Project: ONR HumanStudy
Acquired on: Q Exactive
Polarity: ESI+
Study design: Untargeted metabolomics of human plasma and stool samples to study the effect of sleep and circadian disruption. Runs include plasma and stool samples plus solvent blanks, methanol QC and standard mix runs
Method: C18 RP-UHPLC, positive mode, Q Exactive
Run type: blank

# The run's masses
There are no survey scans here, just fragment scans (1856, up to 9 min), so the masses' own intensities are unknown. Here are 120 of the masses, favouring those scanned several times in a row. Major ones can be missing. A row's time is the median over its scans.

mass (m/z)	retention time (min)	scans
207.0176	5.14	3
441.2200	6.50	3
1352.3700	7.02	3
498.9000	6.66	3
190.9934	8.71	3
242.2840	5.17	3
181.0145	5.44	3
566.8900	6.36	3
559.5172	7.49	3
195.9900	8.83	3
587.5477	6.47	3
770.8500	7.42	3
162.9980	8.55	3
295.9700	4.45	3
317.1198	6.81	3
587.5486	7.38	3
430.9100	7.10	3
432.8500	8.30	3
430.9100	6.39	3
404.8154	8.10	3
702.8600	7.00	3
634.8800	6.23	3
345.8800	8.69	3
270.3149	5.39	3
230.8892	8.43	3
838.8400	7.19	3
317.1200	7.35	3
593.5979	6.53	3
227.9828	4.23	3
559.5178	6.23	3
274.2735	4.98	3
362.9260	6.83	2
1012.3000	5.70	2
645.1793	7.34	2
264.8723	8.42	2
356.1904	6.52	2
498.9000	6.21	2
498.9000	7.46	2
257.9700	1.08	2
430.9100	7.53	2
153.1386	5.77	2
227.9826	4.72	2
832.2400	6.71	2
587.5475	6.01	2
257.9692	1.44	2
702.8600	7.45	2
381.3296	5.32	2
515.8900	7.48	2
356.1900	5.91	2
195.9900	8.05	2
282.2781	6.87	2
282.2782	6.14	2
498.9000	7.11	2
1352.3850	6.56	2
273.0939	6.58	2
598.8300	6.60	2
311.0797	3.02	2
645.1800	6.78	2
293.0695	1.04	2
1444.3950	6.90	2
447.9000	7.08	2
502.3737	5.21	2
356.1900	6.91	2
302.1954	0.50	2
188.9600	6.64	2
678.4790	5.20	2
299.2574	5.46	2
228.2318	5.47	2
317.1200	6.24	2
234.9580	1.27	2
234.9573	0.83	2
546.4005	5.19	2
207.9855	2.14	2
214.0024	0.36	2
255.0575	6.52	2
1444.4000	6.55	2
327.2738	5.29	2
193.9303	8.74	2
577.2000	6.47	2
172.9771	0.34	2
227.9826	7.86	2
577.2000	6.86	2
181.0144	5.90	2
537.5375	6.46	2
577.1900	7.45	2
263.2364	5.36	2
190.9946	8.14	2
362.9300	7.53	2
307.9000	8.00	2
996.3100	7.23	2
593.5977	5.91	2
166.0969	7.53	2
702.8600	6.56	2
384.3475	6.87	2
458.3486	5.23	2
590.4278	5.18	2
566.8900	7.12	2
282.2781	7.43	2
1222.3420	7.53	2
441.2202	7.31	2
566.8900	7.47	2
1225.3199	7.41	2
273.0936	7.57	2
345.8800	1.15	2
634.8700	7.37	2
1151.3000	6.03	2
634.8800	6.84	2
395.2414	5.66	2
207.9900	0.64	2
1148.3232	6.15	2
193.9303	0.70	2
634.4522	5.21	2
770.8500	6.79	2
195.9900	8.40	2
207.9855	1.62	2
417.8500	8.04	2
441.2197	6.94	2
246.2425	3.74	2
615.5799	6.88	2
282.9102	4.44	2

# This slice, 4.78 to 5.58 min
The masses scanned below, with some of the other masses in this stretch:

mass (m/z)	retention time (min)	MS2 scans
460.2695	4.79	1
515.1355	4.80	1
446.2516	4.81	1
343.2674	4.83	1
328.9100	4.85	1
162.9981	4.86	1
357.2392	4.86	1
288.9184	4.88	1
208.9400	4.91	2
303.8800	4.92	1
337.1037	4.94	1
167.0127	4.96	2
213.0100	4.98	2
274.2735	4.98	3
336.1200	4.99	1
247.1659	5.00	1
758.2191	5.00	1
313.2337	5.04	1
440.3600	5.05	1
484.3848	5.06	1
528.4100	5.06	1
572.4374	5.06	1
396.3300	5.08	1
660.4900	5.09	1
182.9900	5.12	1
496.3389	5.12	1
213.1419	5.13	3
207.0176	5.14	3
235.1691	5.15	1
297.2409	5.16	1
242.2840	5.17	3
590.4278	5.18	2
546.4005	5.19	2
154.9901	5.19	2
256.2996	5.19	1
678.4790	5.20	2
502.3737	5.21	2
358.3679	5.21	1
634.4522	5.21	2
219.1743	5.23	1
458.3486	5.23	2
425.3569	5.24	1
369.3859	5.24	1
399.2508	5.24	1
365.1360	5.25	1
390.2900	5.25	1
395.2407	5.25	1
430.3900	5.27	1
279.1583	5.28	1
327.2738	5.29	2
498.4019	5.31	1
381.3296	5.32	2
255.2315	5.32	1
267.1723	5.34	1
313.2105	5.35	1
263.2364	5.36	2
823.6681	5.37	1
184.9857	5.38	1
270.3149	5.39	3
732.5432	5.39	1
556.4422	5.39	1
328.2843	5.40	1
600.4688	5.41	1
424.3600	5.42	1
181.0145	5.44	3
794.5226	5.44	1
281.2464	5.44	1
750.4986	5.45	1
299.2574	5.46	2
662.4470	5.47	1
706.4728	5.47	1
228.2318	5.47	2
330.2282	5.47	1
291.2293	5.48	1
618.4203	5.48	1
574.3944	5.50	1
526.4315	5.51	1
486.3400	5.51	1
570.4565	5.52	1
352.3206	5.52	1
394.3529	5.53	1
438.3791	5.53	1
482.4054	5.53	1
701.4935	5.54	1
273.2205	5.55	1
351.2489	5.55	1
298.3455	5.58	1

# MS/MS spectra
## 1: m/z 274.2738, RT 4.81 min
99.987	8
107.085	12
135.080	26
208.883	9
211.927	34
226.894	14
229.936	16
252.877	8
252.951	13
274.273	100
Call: The ion is C16H36NO2+.

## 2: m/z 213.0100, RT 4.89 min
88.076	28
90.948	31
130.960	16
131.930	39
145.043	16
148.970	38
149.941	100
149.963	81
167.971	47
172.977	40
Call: Reads as inorganic or metal-containing ion.

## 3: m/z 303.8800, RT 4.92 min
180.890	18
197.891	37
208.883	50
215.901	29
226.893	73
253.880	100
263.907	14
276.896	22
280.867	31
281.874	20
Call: Reads as inorganic or metal-containing ion.

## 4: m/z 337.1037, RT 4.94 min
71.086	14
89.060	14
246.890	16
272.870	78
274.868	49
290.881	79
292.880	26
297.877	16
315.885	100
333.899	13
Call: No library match. No confident formula.

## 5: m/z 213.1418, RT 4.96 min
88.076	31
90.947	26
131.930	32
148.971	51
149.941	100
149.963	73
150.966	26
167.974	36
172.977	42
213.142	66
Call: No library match. No confident formula.

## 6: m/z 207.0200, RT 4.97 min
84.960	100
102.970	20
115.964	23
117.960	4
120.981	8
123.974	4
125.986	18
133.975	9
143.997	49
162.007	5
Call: Reads as inorganic or metal-containing ion.

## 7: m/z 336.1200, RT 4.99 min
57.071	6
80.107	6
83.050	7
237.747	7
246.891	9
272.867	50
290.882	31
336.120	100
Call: The ion is C18H19NNaO4+. This ion alone may not settle the call.

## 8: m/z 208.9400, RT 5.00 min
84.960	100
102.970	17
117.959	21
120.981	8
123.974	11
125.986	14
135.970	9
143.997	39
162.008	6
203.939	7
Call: Reads as inorganic or metal-containing ion.

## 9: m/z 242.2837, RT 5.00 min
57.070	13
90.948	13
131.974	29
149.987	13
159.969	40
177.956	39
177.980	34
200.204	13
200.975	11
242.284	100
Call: Tentative composition C16H36N+. Some main peaks are unassigned, so the spectrum may be mixed.

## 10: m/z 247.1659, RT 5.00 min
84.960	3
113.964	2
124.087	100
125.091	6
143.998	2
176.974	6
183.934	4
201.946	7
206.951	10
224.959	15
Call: Tentative composition C12H19N6+. This scan alone may not settle the call.
Peak formulas, by exact mass: 124.087 C6H10N3+ (C6H9N3 lost)

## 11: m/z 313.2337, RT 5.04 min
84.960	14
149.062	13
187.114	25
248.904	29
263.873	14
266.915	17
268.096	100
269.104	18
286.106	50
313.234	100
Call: Tentative composition C16H34NaO4+. This ion alone may not settle the call. Some main peaks are unassigned, so the spectrum may be mixed.

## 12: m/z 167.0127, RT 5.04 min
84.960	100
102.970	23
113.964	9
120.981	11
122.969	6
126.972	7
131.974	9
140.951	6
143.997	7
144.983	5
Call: Reads as inorganic or metal-containing ion.

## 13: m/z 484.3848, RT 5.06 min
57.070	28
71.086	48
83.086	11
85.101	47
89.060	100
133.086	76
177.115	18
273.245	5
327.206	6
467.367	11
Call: [M+NH4]+ of C24H50O8; a weak lead is CCCCCCCCCCOCCOCCOCCOCCOCCOCCOCCO or something close to it.
Peak formulas, by exact mass: 57.070 C4H9+ | 71.086 C5H11+ | 83.086 C6H11+ | 85.101 C6H13+ | 89.060 C4H9O2+ | 133.086 C6H13O3+ | 177.115 C11H15NO+•
Possible structures for C24H50O8 [M+NH4]+ (probability): CCCCCCCCCCOCCOCCOCCOCCOCCOCCOCCO (39%) | other (61%)

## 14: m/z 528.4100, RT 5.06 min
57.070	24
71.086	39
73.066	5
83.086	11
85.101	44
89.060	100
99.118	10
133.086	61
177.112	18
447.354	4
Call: [M+NH4]+ of C26H54O9; a weak lead is CCCCCCCCCCOCCOCCOCCOCCOCCOCCOCCOCCO or something close to it. Likely class: Organooxygen compounds.
Peak formulas, by exact mass: 57.070 C4H9+ | 71.086 C5H11+ | 73.066 C4H9O+ | 83.086 C6H11+ | 85.101 C6H13+ | 89.060 C4H9O2+ | 99.118 C7H15+ | 133.086 C6H13O3+ | 177.112 C8H17O4+
Possible structures for C26H54O9 [M+NH4]+ (probability): CCCCCCCCCCOCCOCCOCCOCCOCCOCCOCCOCCO (41%) | other (59%)

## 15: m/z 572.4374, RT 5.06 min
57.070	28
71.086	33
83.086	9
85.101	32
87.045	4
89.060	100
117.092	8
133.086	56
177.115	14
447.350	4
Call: [M+NH4]+ of C28H58O10; a weak lead is CCCCCCCCCCOCCOCCOCCOCCOCCOCCOCCOCCOCCO or something close to it. Likely class: Organooxygen compounds.
Peak formulas, by exact mass: 57.070 C4H9+ | 71.086 C5H11+ | 83.086 C6H11+ | 85.101 C6H13+ | 87.045 C4H7O2+ | 89.060 C4H9O2+ | 117.092 C6H13O2+ | 133.086 C6H13O3+ | 177.115 C11H15NO+•
Possible structures for C28H58O10 [M+NH4]+ (probability): CCCCCCCCCCOCCOCCOCCOCCOCCOCCOCCOCCOCCO (46%) | CC(C)CCCCCCCOCCOCCOCCOCCOCCOCCOCCOCCOCCO (4%) | other (50%)

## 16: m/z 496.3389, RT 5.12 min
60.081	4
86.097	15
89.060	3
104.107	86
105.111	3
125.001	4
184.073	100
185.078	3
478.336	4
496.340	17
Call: Fragments are those of a lysophosphatidylcholine. Mass fits LPC 16:0, C24H50NO7P, as [M+H]+.
Peak formulas, by exact mass: 60.081 C3H10N+ | 86.097 C5H12N+ | 104.107 C5H14NO+ | 184.073 C5H15NO4P+ | 496.340 C24H51NO7P+ (precursor)

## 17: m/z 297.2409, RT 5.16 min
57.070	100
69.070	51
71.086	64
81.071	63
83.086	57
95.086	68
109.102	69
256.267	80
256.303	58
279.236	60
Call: The ion is C18H33O3+.
Peak formulas, by exact mass: 57.070 C4H9+ | 69.070 C5H9+ | 71.086 C5H11+ | 81.071 C6H9+ | 83.086 C6H11+ | 95.086 C7H11+ | 109.102 C8H13+ (C10H20O3 lost)

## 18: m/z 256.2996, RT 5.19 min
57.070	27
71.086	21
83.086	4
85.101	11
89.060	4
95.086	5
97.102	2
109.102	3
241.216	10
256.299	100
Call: The ion is C17H38N+. Likely class: Organonitrogen compounds.
Peak formulas, by exact mass: 57.070 C4H9+ (C13H29N lost) | 71.086 C5H11+ (C12H27N lost) | 83.086 C6H11+ | 85.101 C6H13+ (C11H25N lost) | 97.102 C7H13+ | 256.299 C17H38N+ (precursor)

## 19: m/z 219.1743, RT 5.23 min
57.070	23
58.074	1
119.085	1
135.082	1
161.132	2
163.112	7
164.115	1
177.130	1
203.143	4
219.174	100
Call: Ion C15H23O+, likely [M+H]+ of C15H22O; structure open.
Peak formulas, by exact mass: 57.070 C4H9+ (C11H14O lost) | 119.085 C9H11+ (C6H12O lost) | 161.132 C12H17+ (C3H6O lost) | 163.112 C11H15O+ (C4H8 lost) | 203.143 C14H19O+ (CH4 lost) | 219.174 C15H23O+ (precursor)
Possible structures (probability): 3,5-Di-tert-butylbenzaldehyde, CC(C)(C)c1cc(C=O)cc(C(C)(C)C)c1 as [M+H]+ (35%) | 3,5-Di-tert-butyl-4-hydroxybenzyl alcohol, CC(C)(C)c1cc(CO)cc(C(C)(C)C)c1O as [M+H-H2O]+ (8%) | other (57%)

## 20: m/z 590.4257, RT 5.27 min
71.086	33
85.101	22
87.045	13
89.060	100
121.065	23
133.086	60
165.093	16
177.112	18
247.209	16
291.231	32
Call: Ion C31H60NO9+, likely [M+NH4]+ of C31H56O9; structure open. Likely class: Phenol ethers.
Peak formulas, by exact mass: 71.086 C5H11+ | 85.101 C6H13+ | 87.045 C4H7O2+ | 121.065 C8H9O+ | 291.231 C19H31O2+
Possible structures for C31H56O9 [M+NH4]+ (probability): CCCCCCCCCc1ccc(OCCOCCOCCOCCOCCOCCOCCOCCO)cc1 (42%) | CCCCCCC(C)(C)c1ccc(OCCOCCOCCOCCOCCOCCOCCOCCO)cc1 (7%) | CCC(C)CCC(CC)c1ccc(OCCOCCOCCOCCOCCOCCOCCOCCO)cc1 (3%) | other (48%)

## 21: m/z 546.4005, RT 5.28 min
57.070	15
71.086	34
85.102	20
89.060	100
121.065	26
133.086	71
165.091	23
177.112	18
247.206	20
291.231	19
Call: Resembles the [M+NH4]+ spectrum of Nonoxynol-9 (CCCCCCCCCc1ccc(OCCOCCOCCOCCOCCOCCOCCOCCOCCO)cc1, m/z 634.4525); the precursor differs by -C4H8O2. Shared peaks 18, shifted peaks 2. So [M+NH4]+ of C29H52O8. Treat the relationship as a lead only.
Peak formulas, by exact mass: 57.070 C4H9+ | 71.086 C5H11+ | 85.102 C6H13+ | 121.065 C8H9O+ | 165.091 C10H13O2+ | 247.206 C17H27O+ | 291.231 C19H31O2+

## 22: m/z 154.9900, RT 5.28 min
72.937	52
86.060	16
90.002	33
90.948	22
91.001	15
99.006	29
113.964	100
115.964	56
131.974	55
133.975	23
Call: Reads as inorganic or metal-containing ion.

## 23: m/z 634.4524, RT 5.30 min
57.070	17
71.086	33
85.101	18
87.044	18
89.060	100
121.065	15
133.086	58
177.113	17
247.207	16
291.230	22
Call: C33H60O10, seen as [M+NH4]+. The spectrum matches Nonoxynol-9, C(COCCOCCOCCOCCOc1ccc(CCCCCCCCC)cc1)OCCOCCOCCOCCO (MSI level 2).
Peak formulas, by exact mass: 57.070 C4H9+ (*CCCC) | 71.086 C5H11+ (*CCCCC) | 85.101 C6H13+ (*CCCCCC) | 87.044 C4H7O2+ | 89.060 C4H9O2+ (*CCOCCO) | 121.065 C8H9O+ | 133.086 C6H13O3+ (*CCOCCOCCO) | 177.113 C8H17O4+ (*CCOCCOCCOCCO) | 247.207 C17H27O+ (*CCOc1ccc(CCCCCCCCC)cc1) | 291.230 C19H31O2+ (*CCOCCOc1ccc(CCCCCCCCC)cc1)

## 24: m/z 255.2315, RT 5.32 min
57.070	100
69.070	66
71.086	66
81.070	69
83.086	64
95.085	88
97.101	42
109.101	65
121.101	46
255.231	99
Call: The ion is C16H31O2+. Likely class: Fatty Acyls.
Peak formulas, by exact mass: 57.070 C4H9+ (C12H22O2 lost) | 69.070 C5H9+ (C11H22O2 lost) | 71.086 C5H11+ (C11H20O2 lost) | 81.070 C6H9+ (C10H22O2 lost) | 83.086 C6H11+ (C10H20O2 lost) | 95.085 C7H11+ (C9H20O2 lost) | 97.101 C7H13+ (C9H18O2 lost) | 109.101 C8H13+ (C8H18O2 lost) | 121.101 C9H13+ | 255.231 C16H31O2+ (precursor)

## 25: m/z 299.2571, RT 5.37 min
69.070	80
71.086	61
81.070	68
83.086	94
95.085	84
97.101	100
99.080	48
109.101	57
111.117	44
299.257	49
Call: The ion is C18H35O3+.
Peak formulas, by exact mass: 69.070 C5H9+ | 71.086 C5H11+ | 81.070 C6H9+ | 83.086 C6H11+ | 95.085 C7H11+ | 97.101 C7H13+ | 99.080 C6H11O+ | 109.101 C8H13+ (C10H22O3 lost) | 111.117 C8H15+ (C10H20O3 lost) | 299.257 C18H35O3+ (precursor)

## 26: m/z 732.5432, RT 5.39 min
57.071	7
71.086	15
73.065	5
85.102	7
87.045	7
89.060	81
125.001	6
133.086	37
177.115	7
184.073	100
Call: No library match. No confident formula.

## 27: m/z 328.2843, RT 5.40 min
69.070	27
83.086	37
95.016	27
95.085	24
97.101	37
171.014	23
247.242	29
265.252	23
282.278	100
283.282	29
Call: The ion is C19H38NO3+.
Peak formulas, by exact mass: 69.070 C5H9+ | 83.086 C6H11+ | 95.085 C7H11+ | 97.101 C7H13+ | 247.242 C18H31+ | 265.252 C18H33O+ (CH5NO2 lost) | 282.278 C18H36NO+ (CH2O2 lost)

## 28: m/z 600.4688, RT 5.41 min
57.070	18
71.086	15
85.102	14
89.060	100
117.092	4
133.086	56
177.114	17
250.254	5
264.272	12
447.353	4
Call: Polidocanol, C30H62O10, [M+NH4]+, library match (level 2). SMILES CCCCCCCCCCCCOCCOCCOCCOCCOCCOCCOCCOCCOCCO The spectrum does not place double bonds or branches. Belongs to Organic oxygen compounds > Organooxygen compounds.
Peak formulas, by exact mass: 57.070 C4H9+ | 71.086 C5H11+ | 85.102 C6H13+ | 89.060 C4H9O2+ | 117.092 C6H13O2+ | 133.086 C6H13O3+ | 177.114 C11H15NO+•

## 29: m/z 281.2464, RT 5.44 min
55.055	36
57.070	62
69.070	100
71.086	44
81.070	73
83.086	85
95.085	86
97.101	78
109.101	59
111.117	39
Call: The ion is C18H33O2+. Likely class: Fatty Acyls.
Peak formulas, by exact mass: 55.055 C4H7+ | 57.070 C4H9+ | 69.070 C5H9+ | 71.086 C5H11+ | 81.070 C6H9+ | 83.086 C6H11+ (C12H22O2 lost) | 95.085 C7H11+ (C11H22O2 lost) | 97.101 C7H13+ (C11H20O2 lost) | 109.101 C8H13+ (C10H20O2 lost) | 111.117 C8H15+ (C10H18O2 lost)

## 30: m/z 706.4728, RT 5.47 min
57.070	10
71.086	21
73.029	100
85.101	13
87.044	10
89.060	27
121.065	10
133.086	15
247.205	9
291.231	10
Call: Ion C36H68NO12+, likely [M+NH4]+ of C36H64O12; structure open.
Peak formulas, by exact mass: 57.070 C4H9+ | 71.086 C5H11+ | 73.029 C3H5O2+ | 85.101 C6H13+ | 87.044 C4H7O2+ | 89.060 C4H9O2+ | 121.065 C8H9O+ | 133.086 C6H13O3+ | 247.205 C17H27O+ | 291.231 C19H31O2+
Possible structures for C36H64O12 [M+NH4]+ (probability): CCCCCCCCCc1ccc(OCCOCCOCCOCCOCCOCCOCCOCCOCCOCCOC=O)cc1 (in silico) (15%) | CCCCCCCCCc1ccc(OCCOCCOCCOCCOCCOCCOCCOCCOCCOCC(=O)OC)cc1 (8%) | CCCCCCCCCc1ccc(OCCOCCOCCOCCOCCOCCOCCOCCOCCOCCC(=O)O)cc1 (7%) | other (70%)

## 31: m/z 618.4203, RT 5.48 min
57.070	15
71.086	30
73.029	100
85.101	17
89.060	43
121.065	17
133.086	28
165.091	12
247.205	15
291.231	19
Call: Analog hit: Nonoxynol-9 | CCCCCCCCCc1ccc(OCCOCCOCCOCCOCCOCCOCCOCCOCCO)cc1 | [M+NH4]+ | delta -16.0313 | -CH4. 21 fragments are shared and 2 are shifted. Ion C32H60NO10+, neutral C32H56O10. The scaffold is a hypothesis.
Peak formulas, by exact mass: 57.070 C4H9+ | 71.086 C5H11+ | 73.029 C3H5O2+ | 85.101 C6H13+ | 89.060 C4H9O2+ | 121.065 C8H9O+ | 133.086 C6H13O3+ | 165.091 C10H13O2+ | 247.205 C17H27O+ | 291.231 C19H31O2+

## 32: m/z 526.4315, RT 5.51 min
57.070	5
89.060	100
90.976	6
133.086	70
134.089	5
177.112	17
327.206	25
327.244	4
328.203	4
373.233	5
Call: Ion C27H60NO8+, likely [M+NH4]+ of C27H56O8; structure open. Likely class: Organooxygen compounds.
Peak formulas, by exact mass: 57.070 C4H9+
Possible structures for C27H56O8 [M+NH4]+ (probability): CCCCCCCCCCCCCOCCOCCOCCOCCOCCOCCOCCO (19%) | CCCCCCCCCCCC(C)OCCOCCOCCOCCOCCOCCOCCO (in silico) (10%) | other (71%)

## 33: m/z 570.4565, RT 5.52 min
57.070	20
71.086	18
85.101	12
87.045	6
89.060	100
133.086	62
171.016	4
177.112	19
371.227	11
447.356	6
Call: Ion C29H64NO9+, likely [M+NH4]+ of C29H60O9; structure open. Likely class: Organooxygen compounds.
Peak formulas, by exact mass: 57.070 C4H9+ | 71.086 C5H11+ | 85.101 C6H13+ | 87.045 C4H7O2+ | 89.060 C4H9O2+ | 133.086 C6H13O3+ | 177.112 C8H17O4+ | 371.227 C16H35O9+ (C13H29N lost)
Possible structures for C29H60O9 [M+NH4]+ (probability): CCCCCCCCCCCC(C)OCCOCCOCCOCCOCCOCCOCCOCCO (26%) | CCCCCCCCCCCCCOCCOCCOCCOCCOCCOCCOCCOCCO (14%) | CCCCCCCCCCC(CC)OCCOCCOCCOCCOCCOCCOCCOCCO (in silico) (4%) | CCCCCCC(CCCCCC)OCCOCCOCCOCCOCCOCCOCCOCCO (in silico) (3%) | other (53%)

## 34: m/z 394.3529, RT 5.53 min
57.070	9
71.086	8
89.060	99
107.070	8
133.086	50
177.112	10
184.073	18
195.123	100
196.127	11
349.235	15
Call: Ion C21H48NO5+, likely [M+NH4]+ of C21H44O5; structure open.
Peak formulas, by exact mass: 57.070 C4H9+ | 71.086 C5H11+ | 107.070 C4H11O3+ | 195.123 C8H19O5+ (C13H29N lost)
Possible structures for C21H44O5 [M+NH4]+ (probability): 2-[2-[2-(2-tridecoxyethoxy)ethoxy]ethoxy]ethanol, CCCCCCCCCCCCCOCCOCCOCCOCCO (13%) | 2-[2-[2-(2-tridecan-7-yloxyethoxy)ethoxy]ethoxy]ethanol, CCCCCCC(CCCCCC)OCCOCCOCCOCCO (6%) | CCCCCCCCCCCC(C)OCCOCCOCCOCCO (in silico) (4%) | other (77%)

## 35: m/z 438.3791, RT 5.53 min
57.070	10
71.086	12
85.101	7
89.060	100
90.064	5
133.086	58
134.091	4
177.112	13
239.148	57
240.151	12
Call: Ion C23H52NO6+, likely [M+NH4]+ of C23H48O6; structure open.
Peak formulas, by exact mass: 57.070 C4H9+ | 71.086 C5H11+ | 85.101 C6H13+ | 239.148 C10H23O6+ (C13H29N lost)
Possible structures for C23H48O6 [M+NH4]+ (probability): 2-[2-[2-[2-(2-tridecoxyethoxy)ethoxy]ethoxy]ethoxy]ethanol, CCCCCCCCCCCCCOCCOCCOCCOCCOCCO (22%) | CCCCCCCCCCCC(C)OCCOCCOCCOCCOCCO (in silico) (5%) | other (73%)

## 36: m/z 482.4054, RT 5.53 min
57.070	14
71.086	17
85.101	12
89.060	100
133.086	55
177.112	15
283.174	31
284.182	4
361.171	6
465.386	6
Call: Ion C25H56NO7+, likely [M+NH4]+ of C25H52O7; structure open. Likely class: Organooxygen compounds.
Peak formulas, by exact mass: 57.070 C4H9+ | 71.086 C5H11+ | 85.101 C6H13+ | 283.174 C12H27O7+ (C13H29N lost)
Possible structures for C25H52O7 [M+NH4]+ (probability): CCCCCCCCCCCCCOCCOCCOCCOCCOCCOCCO (48%) | other (52%)

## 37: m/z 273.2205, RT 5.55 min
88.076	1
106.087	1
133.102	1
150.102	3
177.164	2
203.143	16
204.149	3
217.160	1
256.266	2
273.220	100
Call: Ion C19H29O+, likely [M+H]+ of C19H28O; structure open.
Peak formulas, by exact mass: 133.102 C10H13+ (C9H16O lost) | 177.164 C13H21+ (C6H8O lost) | 203.143 C14H19O+ (C5H10 lost) | 273.220 C19H29O+ (precursor)

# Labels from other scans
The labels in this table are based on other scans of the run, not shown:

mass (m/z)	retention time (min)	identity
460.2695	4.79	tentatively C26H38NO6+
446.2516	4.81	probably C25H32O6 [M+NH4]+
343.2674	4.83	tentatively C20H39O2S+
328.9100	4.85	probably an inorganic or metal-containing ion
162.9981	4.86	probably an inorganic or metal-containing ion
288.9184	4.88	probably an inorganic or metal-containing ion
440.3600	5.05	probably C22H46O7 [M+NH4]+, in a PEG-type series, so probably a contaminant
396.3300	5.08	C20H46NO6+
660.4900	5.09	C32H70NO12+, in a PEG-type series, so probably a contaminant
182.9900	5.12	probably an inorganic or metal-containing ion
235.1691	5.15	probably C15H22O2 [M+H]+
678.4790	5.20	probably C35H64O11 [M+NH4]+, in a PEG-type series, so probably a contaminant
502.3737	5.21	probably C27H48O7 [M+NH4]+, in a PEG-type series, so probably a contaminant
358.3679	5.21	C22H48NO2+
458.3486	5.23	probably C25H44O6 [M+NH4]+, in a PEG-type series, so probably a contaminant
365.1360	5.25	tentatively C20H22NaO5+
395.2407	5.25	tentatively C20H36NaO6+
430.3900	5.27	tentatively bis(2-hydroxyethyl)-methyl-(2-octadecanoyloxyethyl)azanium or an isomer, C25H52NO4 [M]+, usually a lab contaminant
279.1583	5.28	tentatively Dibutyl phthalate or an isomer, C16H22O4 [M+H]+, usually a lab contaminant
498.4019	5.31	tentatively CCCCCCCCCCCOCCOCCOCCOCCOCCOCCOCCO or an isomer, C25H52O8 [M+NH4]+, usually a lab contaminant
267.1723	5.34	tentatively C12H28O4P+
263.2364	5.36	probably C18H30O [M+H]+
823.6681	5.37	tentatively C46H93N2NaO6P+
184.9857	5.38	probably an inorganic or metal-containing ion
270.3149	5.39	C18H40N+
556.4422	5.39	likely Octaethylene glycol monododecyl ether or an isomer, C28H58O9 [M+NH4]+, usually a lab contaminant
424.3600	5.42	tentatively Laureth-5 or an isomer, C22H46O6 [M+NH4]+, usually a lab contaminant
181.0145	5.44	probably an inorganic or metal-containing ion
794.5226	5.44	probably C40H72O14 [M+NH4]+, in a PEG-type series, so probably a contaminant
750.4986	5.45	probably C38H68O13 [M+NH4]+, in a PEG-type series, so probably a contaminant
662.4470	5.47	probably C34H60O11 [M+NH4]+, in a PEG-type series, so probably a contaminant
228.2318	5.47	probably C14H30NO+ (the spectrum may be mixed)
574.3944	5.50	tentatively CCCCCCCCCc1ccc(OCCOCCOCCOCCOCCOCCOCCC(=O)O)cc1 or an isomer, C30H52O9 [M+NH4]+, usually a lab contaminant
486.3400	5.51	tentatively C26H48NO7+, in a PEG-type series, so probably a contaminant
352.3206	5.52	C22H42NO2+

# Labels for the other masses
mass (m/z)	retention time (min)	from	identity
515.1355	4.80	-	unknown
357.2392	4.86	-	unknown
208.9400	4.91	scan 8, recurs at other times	probably an inorganic or metal-containing ion (perhaps background, or a peak's tail)
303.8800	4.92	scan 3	probably an inorganic or metal-containing ion
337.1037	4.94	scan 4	unknown
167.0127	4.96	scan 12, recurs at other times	probably an inorganic or metal-containing ion (perhaps background, or a peak's tail)
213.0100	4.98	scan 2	probably an inorganic or metal-containing ion
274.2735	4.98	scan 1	probably C16H36NO2+
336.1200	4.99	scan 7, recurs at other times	probably C18H19NNaO4+ (perhaps background, or a peak's tail)
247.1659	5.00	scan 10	tentatively C12H19N6+
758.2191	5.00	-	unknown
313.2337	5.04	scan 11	tentatively C16H34NaO4+ (the spectrum may be mixed)
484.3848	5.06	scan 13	tentatively CCCCCCCCCCOCCOCCOCCOCCOCCOCCOCCO or an isomer, C24H50O8 [M+NH4]+, usually a lab contaminant
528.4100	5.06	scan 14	tentatively CCCCCCCCCCOCCOCCOCCOCCOCCOCCOCCOCCO or an isomer, C26H54O9 [M+NH4]+, usually a lab contaminant
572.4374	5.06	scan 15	tentatively CCCCCCCCCCOCCOCCOCCOCCOCCOCCOCCOCCOCCO or an isomer, C28H58O10 [M+NH4]+, usually a lab contaminant
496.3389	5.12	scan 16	LPC 16:0, C24H50NO7P [M+H]+
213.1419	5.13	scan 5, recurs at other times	unknown (perhaps background, or a peak's tail)
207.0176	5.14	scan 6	probably an inorganic or metal-containing ion
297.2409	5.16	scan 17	C18H33O3+
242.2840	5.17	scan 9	tentatively C16H36N+ (the spectrum may be mixed)
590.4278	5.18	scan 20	probably C31H56O9 [M+NH4]+, in a PEG-type series, so probably a contaminant
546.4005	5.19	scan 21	probably C29H52O8 [M+NH4]+, in a PEG-type series, so probably a contaminant
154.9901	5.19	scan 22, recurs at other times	probably an inorganic or metal-containing ion (perhaps background, or a peak's tail)
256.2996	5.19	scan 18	C17H38N+
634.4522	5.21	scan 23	putatively Nonoxynol-9, C33H60O10 [M+NH4]+, usually a lab contaminant
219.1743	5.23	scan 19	probably C15H22O [M+H]+
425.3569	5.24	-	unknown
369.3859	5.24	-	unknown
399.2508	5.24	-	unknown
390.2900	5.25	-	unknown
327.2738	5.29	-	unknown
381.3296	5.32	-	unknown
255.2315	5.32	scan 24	C16H31O2+
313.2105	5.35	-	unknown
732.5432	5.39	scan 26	unknown
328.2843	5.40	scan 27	C19H38NO3+
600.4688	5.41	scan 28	putatively Polidocanol or an isomer, C30H62O10 [M+NH4]+, usually a lab contaminant
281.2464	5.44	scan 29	C18H33O2+
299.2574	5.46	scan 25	C18H35O3+
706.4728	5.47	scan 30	probably C36H64O12 [M+NH4]+, in a PEG-type series, so probably a contaminant
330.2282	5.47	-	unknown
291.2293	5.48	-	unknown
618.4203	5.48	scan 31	probably C32H56O10 [M+NH4]+, in a PEG-type series, so probably a contaminant
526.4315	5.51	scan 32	probably C27H56O8 [M+NH4]+, in a PEG-type series, so probably a contaminant
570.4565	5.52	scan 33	probably C29H60O9 [M+NH4]+, in a PEG-type series, so probably a contaminant
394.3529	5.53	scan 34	probably C21H44O5 [M+NH4]+, in a PEG-type series, so probably a contaminant
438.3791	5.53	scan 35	probably C23H48O6 [M+NH4]+, in a PEG-type series, so probably a contaminant
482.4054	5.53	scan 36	probably C25H52O7 [M+NH4]+, in a PEG-type series, so probably a contaminant
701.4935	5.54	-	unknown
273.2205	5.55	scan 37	probably C19H28O [M+H]+
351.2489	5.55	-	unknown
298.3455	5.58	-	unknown